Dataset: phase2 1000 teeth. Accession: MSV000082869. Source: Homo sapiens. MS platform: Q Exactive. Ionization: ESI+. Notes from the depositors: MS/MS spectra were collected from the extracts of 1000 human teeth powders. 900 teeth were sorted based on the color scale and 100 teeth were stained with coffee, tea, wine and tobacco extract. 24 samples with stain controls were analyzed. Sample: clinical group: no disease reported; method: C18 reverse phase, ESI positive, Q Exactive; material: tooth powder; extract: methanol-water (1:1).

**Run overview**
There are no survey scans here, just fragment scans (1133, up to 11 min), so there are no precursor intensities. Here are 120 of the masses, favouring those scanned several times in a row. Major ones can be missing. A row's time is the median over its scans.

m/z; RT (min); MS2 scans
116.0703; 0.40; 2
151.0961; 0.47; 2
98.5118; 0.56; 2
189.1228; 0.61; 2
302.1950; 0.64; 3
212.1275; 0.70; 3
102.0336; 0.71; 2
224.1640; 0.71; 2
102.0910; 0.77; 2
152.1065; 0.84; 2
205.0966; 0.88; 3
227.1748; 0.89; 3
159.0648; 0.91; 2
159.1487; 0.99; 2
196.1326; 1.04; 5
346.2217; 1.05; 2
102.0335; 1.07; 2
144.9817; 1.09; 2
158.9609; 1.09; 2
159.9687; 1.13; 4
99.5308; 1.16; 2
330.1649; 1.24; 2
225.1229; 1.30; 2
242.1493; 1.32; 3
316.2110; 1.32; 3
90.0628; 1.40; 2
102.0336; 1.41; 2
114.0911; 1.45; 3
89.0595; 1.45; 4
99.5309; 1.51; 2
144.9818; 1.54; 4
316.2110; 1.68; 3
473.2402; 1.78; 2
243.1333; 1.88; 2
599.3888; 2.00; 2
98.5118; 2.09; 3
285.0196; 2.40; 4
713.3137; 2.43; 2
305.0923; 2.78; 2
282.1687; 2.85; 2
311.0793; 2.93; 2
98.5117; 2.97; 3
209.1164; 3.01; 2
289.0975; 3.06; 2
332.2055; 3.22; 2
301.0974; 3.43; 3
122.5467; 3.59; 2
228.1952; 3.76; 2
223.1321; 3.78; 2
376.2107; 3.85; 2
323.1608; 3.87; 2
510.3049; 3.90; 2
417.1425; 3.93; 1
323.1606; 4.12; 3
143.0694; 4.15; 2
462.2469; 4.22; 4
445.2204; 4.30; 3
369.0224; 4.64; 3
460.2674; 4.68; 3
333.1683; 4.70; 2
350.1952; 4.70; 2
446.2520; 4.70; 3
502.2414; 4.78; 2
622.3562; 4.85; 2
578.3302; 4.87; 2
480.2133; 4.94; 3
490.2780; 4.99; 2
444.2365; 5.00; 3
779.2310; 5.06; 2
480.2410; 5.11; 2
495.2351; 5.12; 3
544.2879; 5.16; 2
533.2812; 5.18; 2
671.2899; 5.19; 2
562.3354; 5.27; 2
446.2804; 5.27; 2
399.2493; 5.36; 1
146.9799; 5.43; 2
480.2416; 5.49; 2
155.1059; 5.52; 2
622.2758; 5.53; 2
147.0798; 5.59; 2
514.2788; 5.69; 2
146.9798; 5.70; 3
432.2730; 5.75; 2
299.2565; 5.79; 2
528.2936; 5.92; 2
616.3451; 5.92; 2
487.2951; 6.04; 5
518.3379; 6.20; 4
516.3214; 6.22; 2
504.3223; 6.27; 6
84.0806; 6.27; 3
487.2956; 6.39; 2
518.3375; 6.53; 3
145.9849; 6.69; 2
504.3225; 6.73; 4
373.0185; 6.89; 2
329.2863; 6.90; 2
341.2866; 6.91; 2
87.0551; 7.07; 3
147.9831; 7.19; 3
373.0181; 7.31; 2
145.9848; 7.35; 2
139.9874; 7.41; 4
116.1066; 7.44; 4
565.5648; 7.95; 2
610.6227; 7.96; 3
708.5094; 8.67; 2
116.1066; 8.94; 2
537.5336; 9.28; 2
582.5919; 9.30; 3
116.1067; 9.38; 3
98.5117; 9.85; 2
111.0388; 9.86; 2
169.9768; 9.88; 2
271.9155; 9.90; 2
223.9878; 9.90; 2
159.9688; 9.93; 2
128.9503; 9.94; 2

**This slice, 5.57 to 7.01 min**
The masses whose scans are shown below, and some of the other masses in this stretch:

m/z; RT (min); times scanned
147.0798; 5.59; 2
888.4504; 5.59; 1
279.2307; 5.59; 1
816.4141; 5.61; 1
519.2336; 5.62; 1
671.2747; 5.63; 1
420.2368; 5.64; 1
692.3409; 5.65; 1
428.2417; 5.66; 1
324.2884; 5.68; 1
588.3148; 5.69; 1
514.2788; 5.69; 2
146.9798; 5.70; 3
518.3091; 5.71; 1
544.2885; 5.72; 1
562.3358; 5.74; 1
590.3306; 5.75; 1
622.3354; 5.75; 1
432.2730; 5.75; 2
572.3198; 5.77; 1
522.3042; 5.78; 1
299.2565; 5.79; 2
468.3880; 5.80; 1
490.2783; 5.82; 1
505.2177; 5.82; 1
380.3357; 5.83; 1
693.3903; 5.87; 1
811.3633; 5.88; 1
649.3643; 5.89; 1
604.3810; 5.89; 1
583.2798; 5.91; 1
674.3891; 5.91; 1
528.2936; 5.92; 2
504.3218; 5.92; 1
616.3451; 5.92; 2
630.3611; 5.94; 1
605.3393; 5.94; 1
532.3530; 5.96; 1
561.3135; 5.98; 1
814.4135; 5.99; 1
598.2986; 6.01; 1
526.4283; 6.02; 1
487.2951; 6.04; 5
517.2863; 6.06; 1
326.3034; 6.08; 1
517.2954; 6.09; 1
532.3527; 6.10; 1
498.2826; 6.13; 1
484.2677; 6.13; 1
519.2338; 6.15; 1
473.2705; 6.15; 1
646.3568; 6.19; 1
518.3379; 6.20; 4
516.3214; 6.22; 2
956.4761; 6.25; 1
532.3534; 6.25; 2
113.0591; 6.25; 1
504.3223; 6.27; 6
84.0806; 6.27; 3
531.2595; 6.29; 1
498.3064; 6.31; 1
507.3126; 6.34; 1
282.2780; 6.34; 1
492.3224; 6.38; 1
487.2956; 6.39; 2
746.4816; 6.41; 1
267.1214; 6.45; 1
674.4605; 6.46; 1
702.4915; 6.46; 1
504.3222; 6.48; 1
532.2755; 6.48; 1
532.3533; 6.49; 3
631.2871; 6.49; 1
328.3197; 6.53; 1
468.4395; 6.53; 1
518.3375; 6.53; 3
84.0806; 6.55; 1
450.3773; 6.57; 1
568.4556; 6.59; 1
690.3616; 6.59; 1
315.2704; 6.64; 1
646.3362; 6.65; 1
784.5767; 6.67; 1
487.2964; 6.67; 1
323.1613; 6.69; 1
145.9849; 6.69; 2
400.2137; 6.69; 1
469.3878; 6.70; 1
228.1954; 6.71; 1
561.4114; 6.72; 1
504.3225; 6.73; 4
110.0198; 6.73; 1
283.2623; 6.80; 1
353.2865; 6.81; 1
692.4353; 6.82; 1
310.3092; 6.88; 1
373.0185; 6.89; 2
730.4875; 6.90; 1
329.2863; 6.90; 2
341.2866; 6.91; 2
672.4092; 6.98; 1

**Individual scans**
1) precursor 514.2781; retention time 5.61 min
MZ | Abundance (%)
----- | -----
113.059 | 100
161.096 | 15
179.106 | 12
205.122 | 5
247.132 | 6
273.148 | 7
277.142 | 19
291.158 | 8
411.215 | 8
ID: Ion C29H40NO7+, likely [M+NH4]+ of C29H36O7; structure open. Likely class: Benzene and substituted derivatives.
Ranked candidates for C29H36O7 [M+NH4]+: C=C(C)C(=O)OCCOCCOc1ccc(C(C)(C)c2ccc(OCCOC(=O)C(=C)C)cc2)cc1: 0.19 | not listed: 0.81
Annotated peaks: 411.215 = C25H31O5+ | 291.158 = C17H23O4+ | 277.142 = C16H21O4+ | 273.148 = C17H21O3+ | 247.132 = C15H19O3+ | 205.122 = C13H17O2+ | 179.106 = C11H15O2+ | 161.096 = C11H13O+ | 113.059 = C6H9O2+

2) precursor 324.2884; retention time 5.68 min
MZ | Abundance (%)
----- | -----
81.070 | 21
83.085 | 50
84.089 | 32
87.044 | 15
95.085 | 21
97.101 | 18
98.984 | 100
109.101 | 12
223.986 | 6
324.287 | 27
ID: Ion formula C20H38NO2+; adduct and structure open.
Annotated peaks: 324.287 = C20H38NO2+ precursor | 109.101 = C8H13+ | 97.101 = C7H13+ | 95.085 = C7H11+ | 87.044 = C4H7O2+ | 83.085 = C6H11+ | 81.070 = C6H9+

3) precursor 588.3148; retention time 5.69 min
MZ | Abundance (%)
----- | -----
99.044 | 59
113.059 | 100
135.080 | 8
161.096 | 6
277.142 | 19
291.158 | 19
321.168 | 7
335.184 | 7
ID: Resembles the [M+NH4]+ spectrum of a known compound (C=C(C)C(=O)OCCOCCOCCOc1ccc(C(C)(C)c2ccc(OCCOCCOCCOC(=O)C(=C)C)cc2)cc1, m/z 646.3586); the precursor differs by -C3H6O. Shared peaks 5, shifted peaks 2. That gives C32H42O9 ([M+NH4]+). The formula is firmer than the structure.
Annotated peaks: 335.184 = C19H27O5+ | 321.168 = C18H25O5+ | 291.158 = C17H23O4+ | 277.142 = C16H21O4+ | 161.096 = C11H13O+ | 135.080 = C9H11O+ | 113.059 = C6H9O2+ | 99.044 = C5H7O2+

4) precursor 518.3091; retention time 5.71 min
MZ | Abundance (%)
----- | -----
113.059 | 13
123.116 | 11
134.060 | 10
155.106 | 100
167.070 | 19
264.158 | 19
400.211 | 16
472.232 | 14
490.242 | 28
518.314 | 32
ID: Candidate ion formulas, none certain: C29H44NO7+ 0.52. Assuming C29H44NO7+: fragment formulas: 400.211 C23H30NO5+, 264.158 C15H22NO3+, 167.070 C9H11O3+, 155.106 C9H15O2+, 123.116 C9H15+, 113.059 C6H9O2+.

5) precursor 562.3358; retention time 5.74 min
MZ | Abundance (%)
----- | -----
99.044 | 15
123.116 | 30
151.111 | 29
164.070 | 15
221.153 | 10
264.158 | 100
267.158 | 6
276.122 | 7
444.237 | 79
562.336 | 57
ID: Ion formula C31H48NO8+; adduct and structure open.
Annotated peaks: 562.336 = C31H48NO8+ precursor | 444.237 = C25H34NO6+ | 276.122 = C15H18NO4+ | 267.158 = C15H23O4+ | 264.158 = C15H22NO3+ | 221.153 = C14H21O2+ | 164.070 = C9H10NO2+ | 151.111 = C10H15O+ | 123.116 = C9H15+ | 99.044 = C5H7O2+

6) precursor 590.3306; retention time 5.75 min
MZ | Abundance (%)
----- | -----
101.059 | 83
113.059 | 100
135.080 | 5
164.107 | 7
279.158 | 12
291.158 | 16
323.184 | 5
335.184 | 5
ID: Ion C32H48NO9+, likely [M+NH4]+ of C32H44O9; structure open. Likely class: Benzene and substituted derivatives.
Annotated peaks: 335.184 = C19H27O5+ | 323.184 = C18H27O5+ | 291.158 = C17H23O4+ | 279.158 = C16H23O4+ | 164.107 = C10H14NO+ | 135.080 = C9H11O+ | 113.059 = C6H9O2+ | 101.059 = C5H9O2+

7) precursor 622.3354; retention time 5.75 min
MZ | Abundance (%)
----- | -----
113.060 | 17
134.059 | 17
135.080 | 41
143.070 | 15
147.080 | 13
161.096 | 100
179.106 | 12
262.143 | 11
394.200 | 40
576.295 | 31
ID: Precursor loses C2H6O to 576.295. Small ions: 143.070 C7H11O3+, 113.060 C6H9O2+. Candidate ion formulas, none certain: C36H48NO8+ 0.41.

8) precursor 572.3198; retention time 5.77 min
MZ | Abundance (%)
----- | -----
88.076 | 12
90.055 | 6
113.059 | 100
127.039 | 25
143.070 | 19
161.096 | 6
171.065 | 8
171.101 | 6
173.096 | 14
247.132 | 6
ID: Ion formula probably C32H46NO8+.
Annotated peaks: 247.132 = C15H19O3+ | 173.096 = C12H13O+ | 171.101 = C9H15O3+ | 171.065 = C8H11O4+ | 161.096 = C11H13O+ | 143.070 = C7H11O3+ | 127.039 = C6H7O3+ | 113.059 = C6H9O2+ | 90.055 = C3H8NO2+ | 88.076 = C4H10NO+

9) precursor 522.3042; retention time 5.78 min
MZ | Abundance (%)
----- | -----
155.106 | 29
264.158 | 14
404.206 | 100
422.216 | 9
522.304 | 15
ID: Ion formula probably C28H44NO8+.
Annotated peaks: 522.304 = C28H44NO8+ precursor | 422.216 = C22H32NO7+ | 404.206 = C22H30NO6+ | 264.158 = C15H22NO3+ | 155.106 = C9H15O2+

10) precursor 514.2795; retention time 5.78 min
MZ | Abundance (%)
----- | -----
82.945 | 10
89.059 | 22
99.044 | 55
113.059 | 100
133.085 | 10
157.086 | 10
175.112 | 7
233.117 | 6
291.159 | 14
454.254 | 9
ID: [M+NH4]+ of C29H36O7; probably C=C(C)C(=O)OCCOCCOc1ccc(C(C)(C)c2ccc(OCCOC(=O)C(=C)C)cc2)cc1 or a near isomer. Likely class: Benzene and substituted derivatives.
Ranked candidates for C29H36O7 [M+NH4]+: C=C(C)C(=O)OCCOCCOc1ccc(C(C)(C)c2ccc(OCCOC(=O)C(=C)C)cc2)cc1: 0.13 | not listed: 0.87
Annotated peaks: 291.159 = C17H23O4+ | 233.117 = C14H17O3+ | 175.112 = C12H15O+ | 157.086 = C8H13O3+ | 113.059 = C6H9O2+ | 99.044 = C5H7O2+

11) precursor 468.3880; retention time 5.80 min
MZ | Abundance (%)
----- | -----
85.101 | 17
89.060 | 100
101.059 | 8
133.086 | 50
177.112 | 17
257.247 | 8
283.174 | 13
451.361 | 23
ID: Ion C24H54NO7+, likely [M+NH4]+ of C24H50O7; structure open. Likely class: Organooxygen compounds.
Ranked candidates for C24H50O7 [M+NH4]+: Hexaethylene glycol monododecyl ether, CCCCCCCCCCCCOCCOCCOCCOCCOCCOCCO: 0.38 | CCCCCCCCCCC(C)OCCOCCOCCOCCOCCOCCO (in silico): 0.05 | not listed: 0.57
Annotated peaks: 451.361 = C24H51O7+ | 283.174 = C12H27O7+ | 257.247 = C16H33O2+ | 101.059 = C5H9O2+ | 85.101 = C6H13+

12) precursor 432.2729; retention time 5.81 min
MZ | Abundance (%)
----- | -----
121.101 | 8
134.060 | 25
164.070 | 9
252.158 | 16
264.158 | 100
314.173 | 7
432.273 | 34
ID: Ion formula C25H38NO5+; adduct and structure open.
Annotated peaks: 432.273 = C25H38NO5+ precursor | 314.173 = C19H24NO3+ | 264.158 = C15H22NO3+ | 252.158 = C14H22NO3+ | 164.070 = C9H10NO2+ | 134.060 = C8H8NO+ | 121.101 = C9H13+

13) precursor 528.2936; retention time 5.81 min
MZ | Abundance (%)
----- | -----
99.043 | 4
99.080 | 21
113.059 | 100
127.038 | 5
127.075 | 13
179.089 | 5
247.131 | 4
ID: Ion C30H42NO7+, likely [M+NH4]+ of C30H38O7; structure open.
Annotated peaks: 247.131 = C15H19O3+ | 127.075 = C7H11O2+ | 127.038 = C6H7O3+ | 113.059 = C6H9O2+ | 99.080 = C6H11O+ | 99.043 = C5H7O2+

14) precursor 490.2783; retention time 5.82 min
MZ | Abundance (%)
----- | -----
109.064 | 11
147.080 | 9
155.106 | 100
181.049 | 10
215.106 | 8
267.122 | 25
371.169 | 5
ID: Ion C27H40NO7+, likely [M+NH4]+ of C27H36O7; structure open.
Annotated peaks: 267.122 = C14H19O5+ | 215.106 = C14H15O2+ | 181.049 = C9H9O4+ | 155.106 = C9H15O2+ | 147.080 = C10H11O+ | 109.064 = C7H9O+

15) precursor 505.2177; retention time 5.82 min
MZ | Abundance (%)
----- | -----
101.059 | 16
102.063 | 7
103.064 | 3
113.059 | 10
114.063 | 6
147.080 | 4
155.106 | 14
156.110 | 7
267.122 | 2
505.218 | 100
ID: Small ions: 155.106 C9H15O2+, 101.059 C5H9O2+.

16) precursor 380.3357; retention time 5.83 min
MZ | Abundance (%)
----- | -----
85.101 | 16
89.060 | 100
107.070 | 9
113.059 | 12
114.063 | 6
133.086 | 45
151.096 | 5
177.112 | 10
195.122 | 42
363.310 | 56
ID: [M+NH4]+ of C20H42O5; probably 3,6,9,12-Tetraoxatetracosan-1-ol, CCCCCCCCCCCCOCCOCCOCCOCCO or a near isomer. Likely class: Organooxygen compounds.
Annotated peaks: 363.310 = C20H43O5+ | 195.122 = C8H19O5+ | 151.096 = C6H15O4+ | 113.059 = C6H9O2+ | 107.070 = C4H11O3+ | 85.101 = C6H13+

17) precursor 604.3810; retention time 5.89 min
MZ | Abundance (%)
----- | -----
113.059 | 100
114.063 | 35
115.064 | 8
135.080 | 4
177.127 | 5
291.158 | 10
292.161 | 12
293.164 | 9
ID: Likely Cc1cc(CCC(=O)OCCOCCOCCOC(=O)CCc2cc(C)c(O)c(C(C)(C)C)c2)cc(C(C)(C)C)c1O (C34H50O8, [M+NH4]+). This scan alone may not settle the call.
Ranked candidates for C34H50O8 [M+NH4]+: Cc1cc(CCC(=O)OCCOCCOCCOC(=O)CCc2cc(C)c(O)c(C(C)(C)C)c2)cc(C(C)(C)C)c1O: 0.76 | not listed: 0.24
Annotated peaks: 291.158 = C17H23O4+ | 177.127 = C12H17O+ from *Cc1cc(C)c(O)c(C(C)(C)C)c1 | 135.080 = C9H11O+ | 113.059 = C6H9O2+

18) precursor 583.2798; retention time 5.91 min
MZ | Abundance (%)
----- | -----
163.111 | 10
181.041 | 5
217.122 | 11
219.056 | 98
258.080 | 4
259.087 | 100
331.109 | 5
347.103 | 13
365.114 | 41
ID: Small ions: 163.111 C11H15O+. Candidate ion formulas, none certain: C33H44O7P+ 0.36.

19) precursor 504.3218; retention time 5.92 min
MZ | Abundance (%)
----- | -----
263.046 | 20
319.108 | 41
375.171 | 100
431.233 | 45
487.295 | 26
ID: [M+NH4]+ of C29H43O4P; best candidate, uncertain: CC(C)(C)c1cc2c(c(C(C)(C)C)c1)OP(=O)(O)Oc1c(cc(C(C)(C)C)cc1C(C)(C)C)C2.
Ranked candidates for C29H43O4P [M+NH4]+: CC(C)(C)c1cc2c(c(C(C)(C)C)c1)OP(=O)(O)Oc1c(cc(C(C)(C)C)cc1C(C)(C)C)C2: 0.63 | not listed: 0.37
Annotated peaks: 487.295 = C29H44O4P+ | 431.233 = C25H36O4P+ | 375.171 = C21H28O4P+ | 319.108 = C17H20O4P+ | 263.046 = C13H12O4P+

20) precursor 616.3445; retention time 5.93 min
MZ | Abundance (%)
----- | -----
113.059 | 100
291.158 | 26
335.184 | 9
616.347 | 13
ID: Ion C34H50NO9+, likely [M+NH4]+ of C34H46O9; structure open. Likely class: Benzene and substituted derivatives.
Ranked candidates for C34H46O9 [M+NH4]+: C#CCOCCOCCOCCOc1ccc(C(C)(C)c2ccc(OCCOCCOCCOC(=O)C(=C)C)cc2)cc1 (in silico): 0.13 | not listed: 0.87
Annotated peaks: 616.347 = C34H50NO9+ precursor | 335.184 = C19H27O5+ | 291.158 = C17H23O4+ | 113.059 = C6H9O2+

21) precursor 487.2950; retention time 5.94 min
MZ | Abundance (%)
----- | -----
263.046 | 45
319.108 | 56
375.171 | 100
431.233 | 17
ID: [M+H]+ of C29H43O4P; best candidate, uncertain: CC(C)(C)c1cc2c(c(C(C)(C)C)c1)OP(=O)(O)Oc1c(cc(C(C)(C)C)cc1C(C)(C)C)C2. Likely class: Organic phosphoric acids and derivatives.
Ranked candidates for C29H43O4P [M+H]+: CC(C)(C)c1cc2c(c(C(C)(C)C)c1)OP(=O)(O)Oc1c(cc(C(C)(C)C)cc1C(C)(C)C)C2: 0.54 | CC(C)(C)c1ccc2c(C(C)(C)C)c1Cc1c(C(C)(C)C)ccc(c1C(C)(C)C)OP(=O)(O)O2: 0.04 | COP1(=O)Oc2c(cc(C(C)(C)C)cc2C(C)(C)C)-c2cc(C(C)(C)C)cc(C(C)(C)C)c2O1: 0.04 | CC(C)(C)c1cc2c(c(C(C)(C)C)c1)Cc1c(cc(C(C)(C)C)cc1C(C)(C)C)OP(=O)(O)O2: 0.04 | not listed: 0.34
Annotated peaks: 431.233 = C25H36O4P+ | 375.171 = C21H28O4P+ | 319.108 = C17H20O4P+ | 263.046 = C13H12O4P+

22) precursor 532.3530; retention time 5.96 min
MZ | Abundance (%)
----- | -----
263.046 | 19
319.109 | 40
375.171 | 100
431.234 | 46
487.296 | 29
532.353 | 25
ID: Ion formula probably C24H54NO9S+. This scan alone may not settle the call.

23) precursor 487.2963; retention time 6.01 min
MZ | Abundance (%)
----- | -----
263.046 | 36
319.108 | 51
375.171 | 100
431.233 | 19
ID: [M+H]+ of C29H43O4P; best candidate, uncertain: CC(C)(C)c1cc2c(c(C(C)(C)C)c1)OP(=O)(O)Oc1c(cc(C(C)(C)C)cc1C(C)(C)C)C2. Likely class: Organic phosphoric acids and derivatives.
Ranked candidates for C29H43O4P [M+H]+: CC(C)(C)c1cc2c(c(C(C)(C)C)c1)OP(=O)(O)Oc1c(cc(C(C)(C)C)cc1C(C)(C)C)C2: 0.54 | CC(C)(C)c1ccc2c(C(C)(C)C)c1Cc1c(C(C)(C)C)ccc(c1C(C)(C)C)OP(=O)(O)O2: 0.04 | COP1(=O)Oc2c(cc(C(C)(C)C)cc2C(C)(C)C)-c2cc(C(C)(C)C)cc(C(C)(C)C)c2O1: 0.04 | CC(C)(C)c1cc2c(c(C(C)(C)C)c1)Cc1c(cc(C(C)(C)C)cc1C(C)(C)C)OP(=O)(O)O2: 0.04 | not listed: 0.34
Annotated peaks: 431.233 = C25H36O4P+ | 375.171 = C21H28O4P+ | 319.108 = C17H20O4P+ | 263.046 = C13H12O4P+

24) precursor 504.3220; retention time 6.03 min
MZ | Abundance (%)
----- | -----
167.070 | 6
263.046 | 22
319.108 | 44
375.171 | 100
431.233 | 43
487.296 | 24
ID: [M+NH4]+ of C29H43O4P; best candidate, uncertain: CC(C)(C)c1cc2c(c(C(C)(C)C)c1)OP(=O)(O)Oc1c(cc(C(C)(C)C)cc1C(C)(C)C)C2.
Ranked candidates for C29H43O4P [M+NH4]+: CC(C)(C)c1cc2c(c(C(C)(C)C)c1)OP(=O)(O)Oc1c(cc(C(C)(C)C)cc1C(C)(C)C)C2: 0.63 | not listed: 0.37
Annotated peaks: 487.296 = C29H44O4P+ | 431.233 = C25H36O4P+ | 375.171 = C21H28O4P+ | 319.108 = C17H20O4P+ | 263.046 = C13H12O4P+

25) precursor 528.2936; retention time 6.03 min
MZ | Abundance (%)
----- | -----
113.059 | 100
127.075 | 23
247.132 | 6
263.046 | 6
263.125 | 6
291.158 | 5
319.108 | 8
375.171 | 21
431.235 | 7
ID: Ion C30H42NO7+, likely [M+NH4]+ of C30H38O7; structure open. Likely class: Benzene and substituted derivatives.
Annotated peaks: 291.158 = C17H23O4+ | 247.132 = C15H19O3+ | 127.075 = C7H11O2+ | 113.059 = C6H9O2+

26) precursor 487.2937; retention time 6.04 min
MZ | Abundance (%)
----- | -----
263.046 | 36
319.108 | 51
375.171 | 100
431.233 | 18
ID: [M+H]+ of C29H43O4P; best candidate, uncertain: CC(C)(C)c1cc2c(c(C(C)(C)C)c1)OP(=O)(O)Oc1c(cc(C(C)(C)C)cc1C(C)(C)C)C2. Likely class: Organic phosphoric acids and derivatives.
Ranked candidates for C29H43O4P [M+H]+: CC(C)(C)c1cc2c(c(C(C)(C)C)c1)OP(=O)(O)Oc1c(cc(C(C)(C)C)cc1C(C)(C)C)C2: 0.54 | CC(C)(C)c1ccc2c(C(C)(C)C)c1Cc1c(C(C)(C)C)ccc(c1C(C)(C)C)OP(=O)(O)O2: 0.04 | COP1(=O)Oc2c(cc(C(C)(C)C)cc2C(C)(C)C)-c2cc(C(C)(C)C)cc(C(C)(C)C)c2O1: 0.04 | CC(C)(C)c1cc2c(c(C(C)(C)C)c1)Cc1c(cc(C(C)(C)C)cc1C(C)(C)C)OP(=O)(O)O2: 0.04 | not listed: 0.34
Annotated peaks: 431.233 = C25H36O4P+ | 375.171 = C21H28O4P+ | 319.108 = C17H20O4P+ | 263.046 = C13H12O4P+

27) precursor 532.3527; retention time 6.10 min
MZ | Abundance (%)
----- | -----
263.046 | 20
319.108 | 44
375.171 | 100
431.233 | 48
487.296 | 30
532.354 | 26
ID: Ion formula probably C24H54NO9S+. This scan alone may not settle the call.

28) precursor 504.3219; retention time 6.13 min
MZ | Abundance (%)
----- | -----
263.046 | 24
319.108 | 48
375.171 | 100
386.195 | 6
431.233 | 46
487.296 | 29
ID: [M+NH4]+ of C29H43O4P; best candidate, uncertain: CC(C)(C)c1cc2c(c(C(C)(C)C)c1)OP(=O)(O)Oc1c(cc(C(C)(C)C)cc1C(C)(C)C)C2.
Ranked candidates for C29H43O4P [M+NH4]+: CC(C)(C)c1cc2c(c(C(C)(C)C)c1)OP(=O)(O)Oc1c(cc(C(C)(C)C)cc1C(C)(C)C)C2: 0.63 | not listed: 0.37
Annotated peaks: 487.296 = C29H44O4P+ | 431.233 = C25H36O4P+ | 375.171 = C21H28O4P+ | 319.108 = C17H20O4P+ | 263.046 = C13H12O4P+

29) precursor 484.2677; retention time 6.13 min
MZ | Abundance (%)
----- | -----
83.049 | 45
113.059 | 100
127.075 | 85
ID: Ion C28H38NO6+, likely [M+NH4]+ of C28H34O6; structure open.
Ranked candidates for C28H34O6 [M+NH4]+: C=C(C)C(=O)OCCOc1ccc(C(C)(C)c2ccc(OCCOC(=O)C(C)=CC)cc2)cc1 (in silico): 0.19 | not listed: 0.81
Annotated peaks: 127.075 = C7H11O2+ | 113.059 = C6H9O2+ | 83.049 = C5H7O+

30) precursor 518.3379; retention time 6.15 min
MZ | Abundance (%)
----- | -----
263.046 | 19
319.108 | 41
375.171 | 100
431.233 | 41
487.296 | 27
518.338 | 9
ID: Precursor loses CH5N to 487.296. Candidate ion formulas, none certain: C30H49NO4P+ 0.33.

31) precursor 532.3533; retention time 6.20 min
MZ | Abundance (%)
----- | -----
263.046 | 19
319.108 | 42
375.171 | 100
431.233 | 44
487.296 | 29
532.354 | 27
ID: Precursor loses C2H7N to 487.296. Candidate ion formulas, none certain: C31H51NO4P+ 0.37.

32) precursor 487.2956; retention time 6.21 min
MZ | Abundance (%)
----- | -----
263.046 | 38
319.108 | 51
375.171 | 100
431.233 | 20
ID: [M+H]+ of C29H43O4P; best candidate, uncertain: CC(C)(C)c1cc2c(c(C(C)(C)C)c1)OP(=O)(O)Oc1c(cc(C(C)(C)C)cc1C(C)(C)C)C2. Likely class: Organic phosphoric acids and derivatives.
Ranked candidates for C29H43O4P [M+H]+: CC(C)(C)c1cc2c(c(C(C)(C)C)c1)OP(=O)(O)Oc1c(cc(C(C)(C)C)cc1C(C)(C)C)C2: 0.54 | CC(C)(C)c1ccc2c(C(C)(C)C)c1Cc1c(C(C)(C)C)ccc(c1C(C)(C)C)OP(=O)(O)O2: 0.04 | COP1(=O)Oc2c(cc(C(C)(C)C)cc2C(C)(C)C)-c2cc(C(C)(C)C)cc(C(C)(C)C)c2O1: 0.04 | CC(C)(C)c1cc2c(c(C(C)(C)C)c1)Cc1c(cc(C(C)(C)C)cc1C(C)(C)C)OP(=O)(O)O2: 0.04 | not listed: 0.34
Annotated peaks: 431.233 = C25H36O4P+ | 375.171 = C21H28O4P+ | 319.108 = C17H20O4P+ | 263.046 = C13H12O4P+

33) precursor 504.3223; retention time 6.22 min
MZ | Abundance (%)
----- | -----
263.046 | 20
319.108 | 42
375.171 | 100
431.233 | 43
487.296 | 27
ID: [M+NH4]+ of C29H43O4P; best candidate, uncertain: CC(C)(C)c1cc2c(c(C(C)(C)C)c1)OP(=O)(O)Oc1c(cc(C(C)(C)C)cc1C(C)(C)C)C2.
Ranked candidates for C29H43O4P [M+NH4]+: CC(C)(C)c1cc2c(c(C(C)(C)C)c1)OP(=O)(O)Oc1c(cc(C(C)(C)C)cc1C(C)(C)C)C2: 0.63 | not listed: 0.37
Annotated peaks: 487.296 = C29H44O4P+ | 431.233 = C25H36O4P+ | 375.171 = C21H28O4P+ | 319.108 = C17H20O4P+ | 263.046 = C13H12O4P+

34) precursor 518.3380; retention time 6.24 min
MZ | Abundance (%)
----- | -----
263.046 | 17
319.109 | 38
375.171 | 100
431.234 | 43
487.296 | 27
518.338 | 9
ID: Precursor loses CH5N to 487.296. Candidate ion formulas, none certain: C30H49NO4P+ 0.35.

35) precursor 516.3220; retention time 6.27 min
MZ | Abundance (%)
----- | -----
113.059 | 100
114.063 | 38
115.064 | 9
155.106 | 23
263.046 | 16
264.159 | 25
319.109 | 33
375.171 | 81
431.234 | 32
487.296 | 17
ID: Ion formula probably C30H47NO4P+. Another ion of the same compound would help confirm this.

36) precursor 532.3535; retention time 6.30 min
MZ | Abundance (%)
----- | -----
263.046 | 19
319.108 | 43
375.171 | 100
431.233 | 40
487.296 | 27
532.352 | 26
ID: Precursor loses C2H7N to 487.296. Candidate ion formulas, none certain: C31H51NO4P+ 0.30.

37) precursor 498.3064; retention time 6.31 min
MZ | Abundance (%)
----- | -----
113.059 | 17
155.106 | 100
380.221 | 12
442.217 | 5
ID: Small ions: 155.106 C9H15O2+.

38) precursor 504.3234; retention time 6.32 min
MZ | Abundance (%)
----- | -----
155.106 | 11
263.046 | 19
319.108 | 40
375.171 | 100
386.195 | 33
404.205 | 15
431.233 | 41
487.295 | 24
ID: [M+NH4]+ of C29H43O4P; best candidate, uncertain: CC(C)(C)c1cc2c(c(C(C)(C)C)c1)OP(=O)(O)Oc1c(cc(C(C)(C)C)cc1C(C)(C)C)C2.
Ranked candidates for C29H43O4P [M+NH4]+: CC(C)(C)c1cc2c(c(C(C)(C)C)c1)OP(=O)(O)Oc1c(cc(C(C)(C)C)cc1C(C)(C)C)C2: 0.61 | not listed: 0.39
Annotated peaks: 487.295 = C29H44O4P+ | 431.233 = C25H36O4P+ | 375.171 = C21H28O4P+ | 319.108 = C17H20O4P+ | 263.046 = C13H12O4P+

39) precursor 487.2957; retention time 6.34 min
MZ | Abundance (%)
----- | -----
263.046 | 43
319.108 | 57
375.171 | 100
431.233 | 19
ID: [M+H]+ of C29H43O4P; best candidate, uncertain: CC(C)(C)c1cc2c(c(C(C)(C)C)c1)OP(=O)(O)Oc1c(cc(C(C)(C)C)cc1C(C)(C)C)C2. Likely class: Organic phosphoric acids and derivatives.
Ranked candidates for C29H43O4P [M+H]+: CC(C)(C)c1cc2c(c(C(C)(C)C)c1)OP(=O)(O)Oc1c(cc(C(C)(C)C)cc1C(C)(C)C)C2: 0.54 | CC(C)(C)c1ccc2c(C(C)(C)C)c1Cc1c(C(C)(C)C)ccc(c1C(C)(C)C)OP(=O)(O)O2: 0.04 | COP1(=O)Oc2c(cc(C(C)(C)C)cc2C(C)(C)C)-c2cc(C(C)(C)C)cc(C(C)(C)C)c2O1: 0.04 | CC(C)(C)c1cc2c(c(C(C)(C)C)c1)Cc1c(cc(C(C)(C)C)cc1C(C)(C)C)OP(=O)(O)O2: 0.04 | not listed: 0.34
Annotated peaks: 431.233 = C25H36O4P+ | 375.171 = C21H28O4P+ | 319.108 = C17H20O4P+ | 263.046 = C13H12O4P+

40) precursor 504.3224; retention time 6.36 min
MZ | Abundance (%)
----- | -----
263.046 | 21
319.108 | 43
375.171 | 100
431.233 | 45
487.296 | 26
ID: [M+NH4]+ of C29H43O4P; best candidate, uncertain: CC(C)(C)c1cc2c(c(C(C)(C)C)c1)OP(=O)(O)Oc1c(cc(C(C)(C)C)cc1C(C)(C)C)C2.
Ranked candidates for C29H43O4P [M+NH4]+: CC(C)(C)c1cc2c(c(C(C)(C)C)c1)OP(=O)(O)Oc1c(cc(C(C)(C)C)cc1C(C)(C)C)C2: 0.63 | not listed: 0.37
Annotated peaks: 487.296 = C29H44O4P+ | 431.233 = C25H36O4P+ | 375.171 = C21H28O4P+ | 319.108 = C17H20O4P+ | 263.046 = C13H12O4P+

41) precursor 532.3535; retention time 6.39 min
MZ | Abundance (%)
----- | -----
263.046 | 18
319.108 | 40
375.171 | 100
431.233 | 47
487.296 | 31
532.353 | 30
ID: Precursor loses C2H7N to 487.296. Candidate ion formulas, none certain: C31H51NO4P+ 0.37.

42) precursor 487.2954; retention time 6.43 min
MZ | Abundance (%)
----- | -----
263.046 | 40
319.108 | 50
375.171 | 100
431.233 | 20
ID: [M+H]+ of C29H43O4P; best candidate, uncertain: CC(C)(C)c1cc2c(c(C(C)(C)C)c1)OP(=O)(O)Oc1c(cc(C(C)(C)C)cc1C(C)(C)C)C2. Likely class: Organic phosphoric acids and derivatives.
Ranked candidates for C29H43O4P [M+H]+: CC(C)(C)c1cc2c(c(C(C)(C)C)c1)OP(=O)(O)Oc1c(cc(C(C)(C)C)cc1C(C)(C)C)C2: 0.54 | CC(C)(C)c1ccc2c(C(C)(C)C)c1Cc1c(C(C)(C)C)ccc(c1C(C)(C)C)OP(=O)(O)O2: 0.04 | COP1(=O)Oc2c(cc(C(C)(C)C)cc2C(C)(C)C)-c2cc(C(C)(C)C)cc(C(C)(C)C)c2O1: 0.04 | CC(C)(C)c1cc2c(c(C(C)(C)C)c1)Cc1c(cc(C(C)(C)C)cc1C(C)(C)C)OP(=O)(O)O2: 0.04 | not listed: 0.34
Annotated peaks: 431.233 = C25H36O4P+ | 375.171 = C21H28O4P+ | 319.108 = C17H20O4P+ | 263.046 = C13H12O4P+

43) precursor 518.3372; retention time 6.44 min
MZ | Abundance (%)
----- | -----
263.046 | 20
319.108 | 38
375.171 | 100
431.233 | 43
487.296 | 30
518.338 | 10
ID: Ion formula probably C30H46NO6+. The selected precursor is its M+2 isotope peak.

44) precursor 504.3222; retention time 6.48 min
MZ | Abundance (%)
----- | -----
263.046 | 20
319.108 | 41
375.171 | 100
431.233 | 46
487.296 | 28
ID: [M+NH4]+ of C29H43O4P; best candidate, uncertain: CC(C)(C)c1cc2c(c(C(C)(C)C)c1)OP(=O)(O)Oc1c(cc(C(C)(C)C)cc1C(C)(C)C)C2.
Ranked candidates for C29H43O4P [M+NH4]+: CC(C)(C)c1cc2c(c(C(C)(C)C)c1)OP(=O)(O)Oc1c(cc(C(C)(C)C)cc1C(C)(C)C)C2: 0.63 | not listed: 0.37
Annotated peaks: 487.296 = C29H44O4P+ | 431.233 = C25H36O4P+ | 375.171 = C21H28O4P+ | 319.108 = C17H20O4P+ | 263.046 = C13H12O4P+

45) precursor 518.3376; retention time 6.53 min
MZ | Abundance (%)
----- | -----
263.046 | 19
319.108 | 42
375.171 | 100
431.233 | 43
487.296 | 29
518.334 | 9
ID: Precursor loses CH5N to 487.296. Candidate ion formulas, none certain: C30H49NO4P+ 0.34.

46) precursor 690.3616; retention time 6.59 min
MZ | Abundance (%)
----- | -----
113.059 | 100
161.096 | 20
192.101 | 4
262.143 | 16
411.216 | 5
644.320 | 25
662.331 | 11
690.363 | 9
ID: Precursor loses C2H4 to 662.331, C2H6O to 644.320. Candidate ion formulas, none certain: C40H52NO9+ 0.40.

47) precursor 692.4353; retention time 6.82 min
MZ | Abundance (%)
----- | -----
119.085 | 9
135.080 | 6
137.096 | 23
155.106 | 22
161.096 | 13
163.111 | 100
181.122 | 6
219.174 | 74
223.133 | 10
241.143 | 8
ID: Ion formula probably C38H62NO10+.
Annotated peaks: 241.143 = C13H21O4+ | 223.133 = C13H19O3+ | 219.174 = C15H23O+ | 181.122 = C11H17O2+ | 163.111 = C11H15O+ | 161.096 = C11H13O+ | 155.106 = C9H15O2+ | 137.096 = C9H13O+ | 135.080 = C9H11O+ | 119.085 = C9H11+

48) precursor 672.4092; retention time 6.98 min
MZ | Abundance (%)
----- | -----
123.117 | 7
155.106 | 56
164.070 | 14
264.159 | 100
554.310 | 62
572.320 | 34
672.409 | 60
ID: Candidate ion formulas, none certain: C38H58NO9+ 0.57. Assuming C38H58NO9+: fragment formulas: 572.320 C32H46NO8+, 554.310 C32H44NO7+, 264.159 C15H22NO3+, 164.070 C9H10NO2+, 155.106 C9H15O2+, 123.117 C9H15+.

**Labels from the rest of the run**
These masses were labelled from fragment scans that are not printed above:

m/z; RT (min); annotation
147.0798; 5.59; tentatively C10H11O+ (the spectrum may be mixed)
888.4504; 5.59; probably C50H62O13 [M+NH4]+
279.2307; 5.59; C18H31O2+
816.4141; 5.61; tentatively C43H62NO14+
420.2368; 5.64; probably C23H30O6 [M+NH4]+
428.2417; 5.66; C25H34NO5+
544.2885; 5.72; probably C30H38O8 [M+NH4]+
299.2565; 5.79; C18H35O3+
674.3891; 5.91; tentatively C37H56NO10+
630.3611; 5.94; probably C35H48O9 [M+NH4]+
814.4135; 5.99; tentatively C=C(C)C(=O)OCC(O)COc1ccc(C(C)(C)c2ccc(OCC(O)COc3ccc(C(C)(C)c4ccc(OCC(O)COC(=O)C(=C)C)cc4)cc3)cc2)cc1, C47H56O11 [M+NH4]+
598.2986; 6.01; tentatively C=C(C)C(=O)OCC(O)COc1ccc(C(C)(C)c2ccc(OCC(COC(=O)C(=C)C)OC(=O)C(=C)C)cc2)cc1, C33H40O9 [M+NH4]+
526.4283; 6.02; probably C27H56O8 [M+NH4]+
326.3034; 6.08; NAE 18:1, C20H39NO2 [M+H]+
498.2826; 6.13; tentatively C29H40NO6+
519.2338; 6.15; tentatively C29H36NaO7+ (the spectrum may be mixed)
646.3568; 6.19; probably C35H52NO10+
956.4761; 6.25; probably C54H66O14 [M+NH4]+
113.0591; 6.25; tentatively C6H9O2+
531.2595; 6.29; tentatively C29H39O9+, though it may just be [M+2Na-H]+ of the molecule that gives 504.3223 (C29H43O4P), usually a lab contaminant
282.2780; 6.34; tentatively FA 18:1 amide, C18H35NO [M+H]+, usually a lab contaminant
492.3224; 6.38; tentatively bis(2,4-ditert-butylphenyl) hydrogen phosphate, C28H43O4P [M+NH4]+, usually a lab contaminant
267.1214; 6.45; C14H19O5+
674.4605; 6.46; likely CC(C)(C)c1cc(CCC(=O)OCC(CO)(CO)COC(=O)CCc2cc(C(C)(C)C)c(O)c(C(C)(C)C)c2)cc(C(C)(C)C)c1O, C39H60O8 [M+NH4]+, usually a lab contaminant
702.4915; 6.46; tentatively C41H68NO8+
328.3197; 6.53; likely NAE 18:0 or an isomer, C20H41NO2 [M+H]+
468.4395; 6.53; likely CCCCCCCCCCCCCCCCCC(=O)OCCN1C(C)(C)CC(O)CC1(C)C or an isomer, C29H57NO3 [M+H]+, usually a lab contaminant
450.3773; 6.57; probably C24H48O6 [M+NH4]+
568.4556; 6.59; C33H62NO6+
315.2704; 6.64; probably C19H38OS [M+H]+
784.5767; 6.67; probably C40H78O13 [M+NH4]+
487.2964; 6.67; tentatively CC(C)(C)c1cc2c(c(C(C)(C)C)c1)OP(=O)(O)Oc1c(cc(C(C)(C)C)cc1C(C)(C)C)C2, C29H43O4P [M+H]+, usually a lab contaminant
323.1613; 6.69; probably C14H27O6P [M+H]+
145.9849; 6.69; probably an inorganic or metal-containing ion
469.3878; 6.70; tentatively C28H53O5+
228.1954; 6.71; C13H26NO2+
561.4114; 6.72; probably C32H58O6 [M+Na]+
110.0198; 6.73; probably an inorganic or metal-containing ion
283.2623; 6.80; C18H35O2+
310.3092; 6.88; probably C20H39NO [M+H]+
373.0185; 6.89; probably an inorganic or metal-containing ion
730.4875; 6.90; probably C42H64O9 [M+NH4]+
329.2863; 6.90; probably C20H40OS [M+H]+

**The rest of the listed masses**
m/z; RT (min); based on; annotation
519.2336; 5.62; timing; probably [M+Na]+ of the molecule that gives 514.2788 (C29H36O7), usually a lab contaminant
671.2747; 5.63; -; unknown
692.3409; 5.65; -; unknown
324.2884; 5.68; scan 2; C20H38NO2+
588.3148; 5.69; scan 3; probably C32H42O9 [M+NH4]+
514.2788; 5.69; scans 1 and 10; likely C=C(C)C(=O)OCCOCCOc1ccc(C(C)(C)c2ccc(OCCOC(=O)C(=C)C)cc2)cc1 or an isomer, C29H36O7 [M+NH4]+, usually a lab contaminant
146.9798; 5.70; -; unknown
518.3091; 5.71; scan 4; unknown
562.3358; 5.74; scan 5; C31H48NO8+
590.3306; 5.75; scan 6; probably C32H44O9 [M+NH4]+
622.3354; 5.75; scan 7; unknown
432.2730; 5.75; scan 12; C25H38NO5+
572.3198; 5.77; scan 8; tentatively C32H46NO8+
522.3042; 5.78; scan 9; tentatively C28H44NO8+
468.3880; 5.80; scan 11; probably C24H50O7 [M+NH4]+
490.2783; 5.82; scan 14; probably C27H36O7 [M+NH4]+
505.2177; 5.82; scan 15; unknown
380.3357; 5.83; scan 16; likely 3,6,9,12-Tetraoxatetracosan-1-ol or an isomer, C20H42O5 [M+NH4]+, usually a lab contaminant
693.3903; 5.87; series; likely an ethoxylated polymer, one of a series 44.026 Da apart in neutral mass
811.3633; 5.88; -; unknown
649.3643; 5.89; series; likely an ethoxylated polymer, one of a series 44.026 Da apart in neutral mass
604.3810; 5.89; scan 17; likely Cc1cc(CCC(=O)OCCOCCOCCOC(=O)CCc2cc(C)c(O)c(C(C)(C)C)c2)cc(C(C)(C)C)c1O, C34H50O8 [M+NH4]+, usually a lab contaminant
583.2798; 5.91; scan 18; unknown
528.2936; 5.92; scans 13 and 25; probably C30H38O7 [M+NH4]+
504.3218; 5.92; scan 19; tentatively CC(C)(C)c1cc2c(c(C(C)(C)C)c1)OP(=O)(O)Oc1c(cc(C(C)(C)C)cc1C(C)(C)C)C2, C29H43O4P [M+NH4]+, usually a lab contaminant
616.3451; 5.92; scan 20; probably C34H46O9 [M+NH4]+
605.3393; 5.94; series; likely an ethoxylated polymer, one of a series 44.026 Da apart in neutral mass
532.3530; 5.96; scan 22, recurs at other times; tentatively C24H54NO9S+ (perhaps background, or a peak's tail)
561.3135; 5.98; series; likely an ethoxylated polymer, one of a series 44.026 Da apart in neutral mass
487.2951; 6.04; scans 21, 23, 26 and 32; tentatively CC(C)(C)c1cc2c(c(C(C)(C)C)c1)OP(=O)(O)Oc1c(cc(C(C)(C)C)cc1C(C)(C)C)C2, C29H43O4P [M+H]+, usually a lab contaminant
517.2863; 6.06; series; likely an ethoxylated polymer, one of a series 44.026 Da apart in neutral mass
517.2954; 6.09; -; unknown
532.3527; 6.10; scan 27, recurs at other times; tentatively C24H54NO9S+ (perhaps background, or a peak's tail)
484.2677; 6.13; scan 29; probably C28H34O6 [M+NH4]+
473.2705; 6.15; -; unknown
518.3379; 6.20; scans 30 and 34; unknown
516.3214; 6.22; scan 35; tentatively C30H47NO4P+
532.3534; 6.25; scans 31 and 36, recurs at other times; unknown (perhaps background, or a peak's tail)
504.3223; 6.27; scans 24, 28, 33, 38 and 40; tentatively CC(C)(C)c1cc2c(c(C(C)(C)C)c1)OP(=O)(O)Oc1c(cc(C(C)(C)C)cc1C(C)(C)C)C2, C29H43O4P [M+NH4]+, usually a lab contaminant
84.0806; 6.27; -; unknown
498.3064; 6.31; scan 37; unknown
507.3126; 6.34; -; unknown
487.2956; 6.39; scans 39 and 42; tentatively CC(C)(C)c1cc2c(c(C(C)(C)C)c1)OP(=O)(O)Oc1c(cc(C(C)(C)C)cc1C(C)(C)C)C2, C29H43O4P [M+H]+, usually a lab contaminant
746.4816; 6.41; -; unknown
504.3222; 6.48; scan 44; tentatively CC(C)(C)c1cc2c(c(C(C)(C)C)c1)OP(=O)(O)Oc1c(cc(C(C)(C)C)cc1C(C)(C)C)C2, C29H43O4P [M+NH4]+, usually a lab contaminant
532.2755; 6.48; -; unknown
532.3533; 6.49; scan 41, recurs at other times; unknown (perhaps background, or a peak's tail)
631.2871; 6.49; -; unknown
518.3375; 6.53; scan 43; perhaps an isotope peak of C30H46NO6+
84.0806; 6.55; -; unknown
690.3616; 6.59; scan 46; unknown
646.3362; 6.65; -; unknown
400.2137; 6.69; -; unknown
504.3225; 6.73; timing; probably [M+NH4]+ of the molecule that gives 487.2964 (C29H43O4P), usually a lab contaminant
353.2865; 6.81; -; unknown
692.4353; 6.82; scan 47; tentatively C38H62NO10+
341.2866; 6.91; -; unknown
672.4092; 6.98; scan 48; unknown

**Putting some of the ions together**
- At 5.69 min, 2 masses probably come from one molecule, likely C=C(C)C(=O)OCCOCCOc1ccc(C(C)(C)c2ccc(OCCOC(=O)C(=C)C)cc2)cc1 or an isomer (C29H36O7), usually a lab contaminant: 514.2788 [M+NH4]+ and 519.2336 [M+Na]+.
- At 6.67 min, 2 masses probably come from one molecule, tentatively CC(C)(C)c1cc2c(c(C(C)(C)C)c1)OP(=O)(O)Oc1c(cc(C(C)(C)C)cc1C(C)(C)C)C2 (C29H43O4P), usually a lab contaminant: 487.2964 [M+H]+ and 504.3225 [M+NH4]+.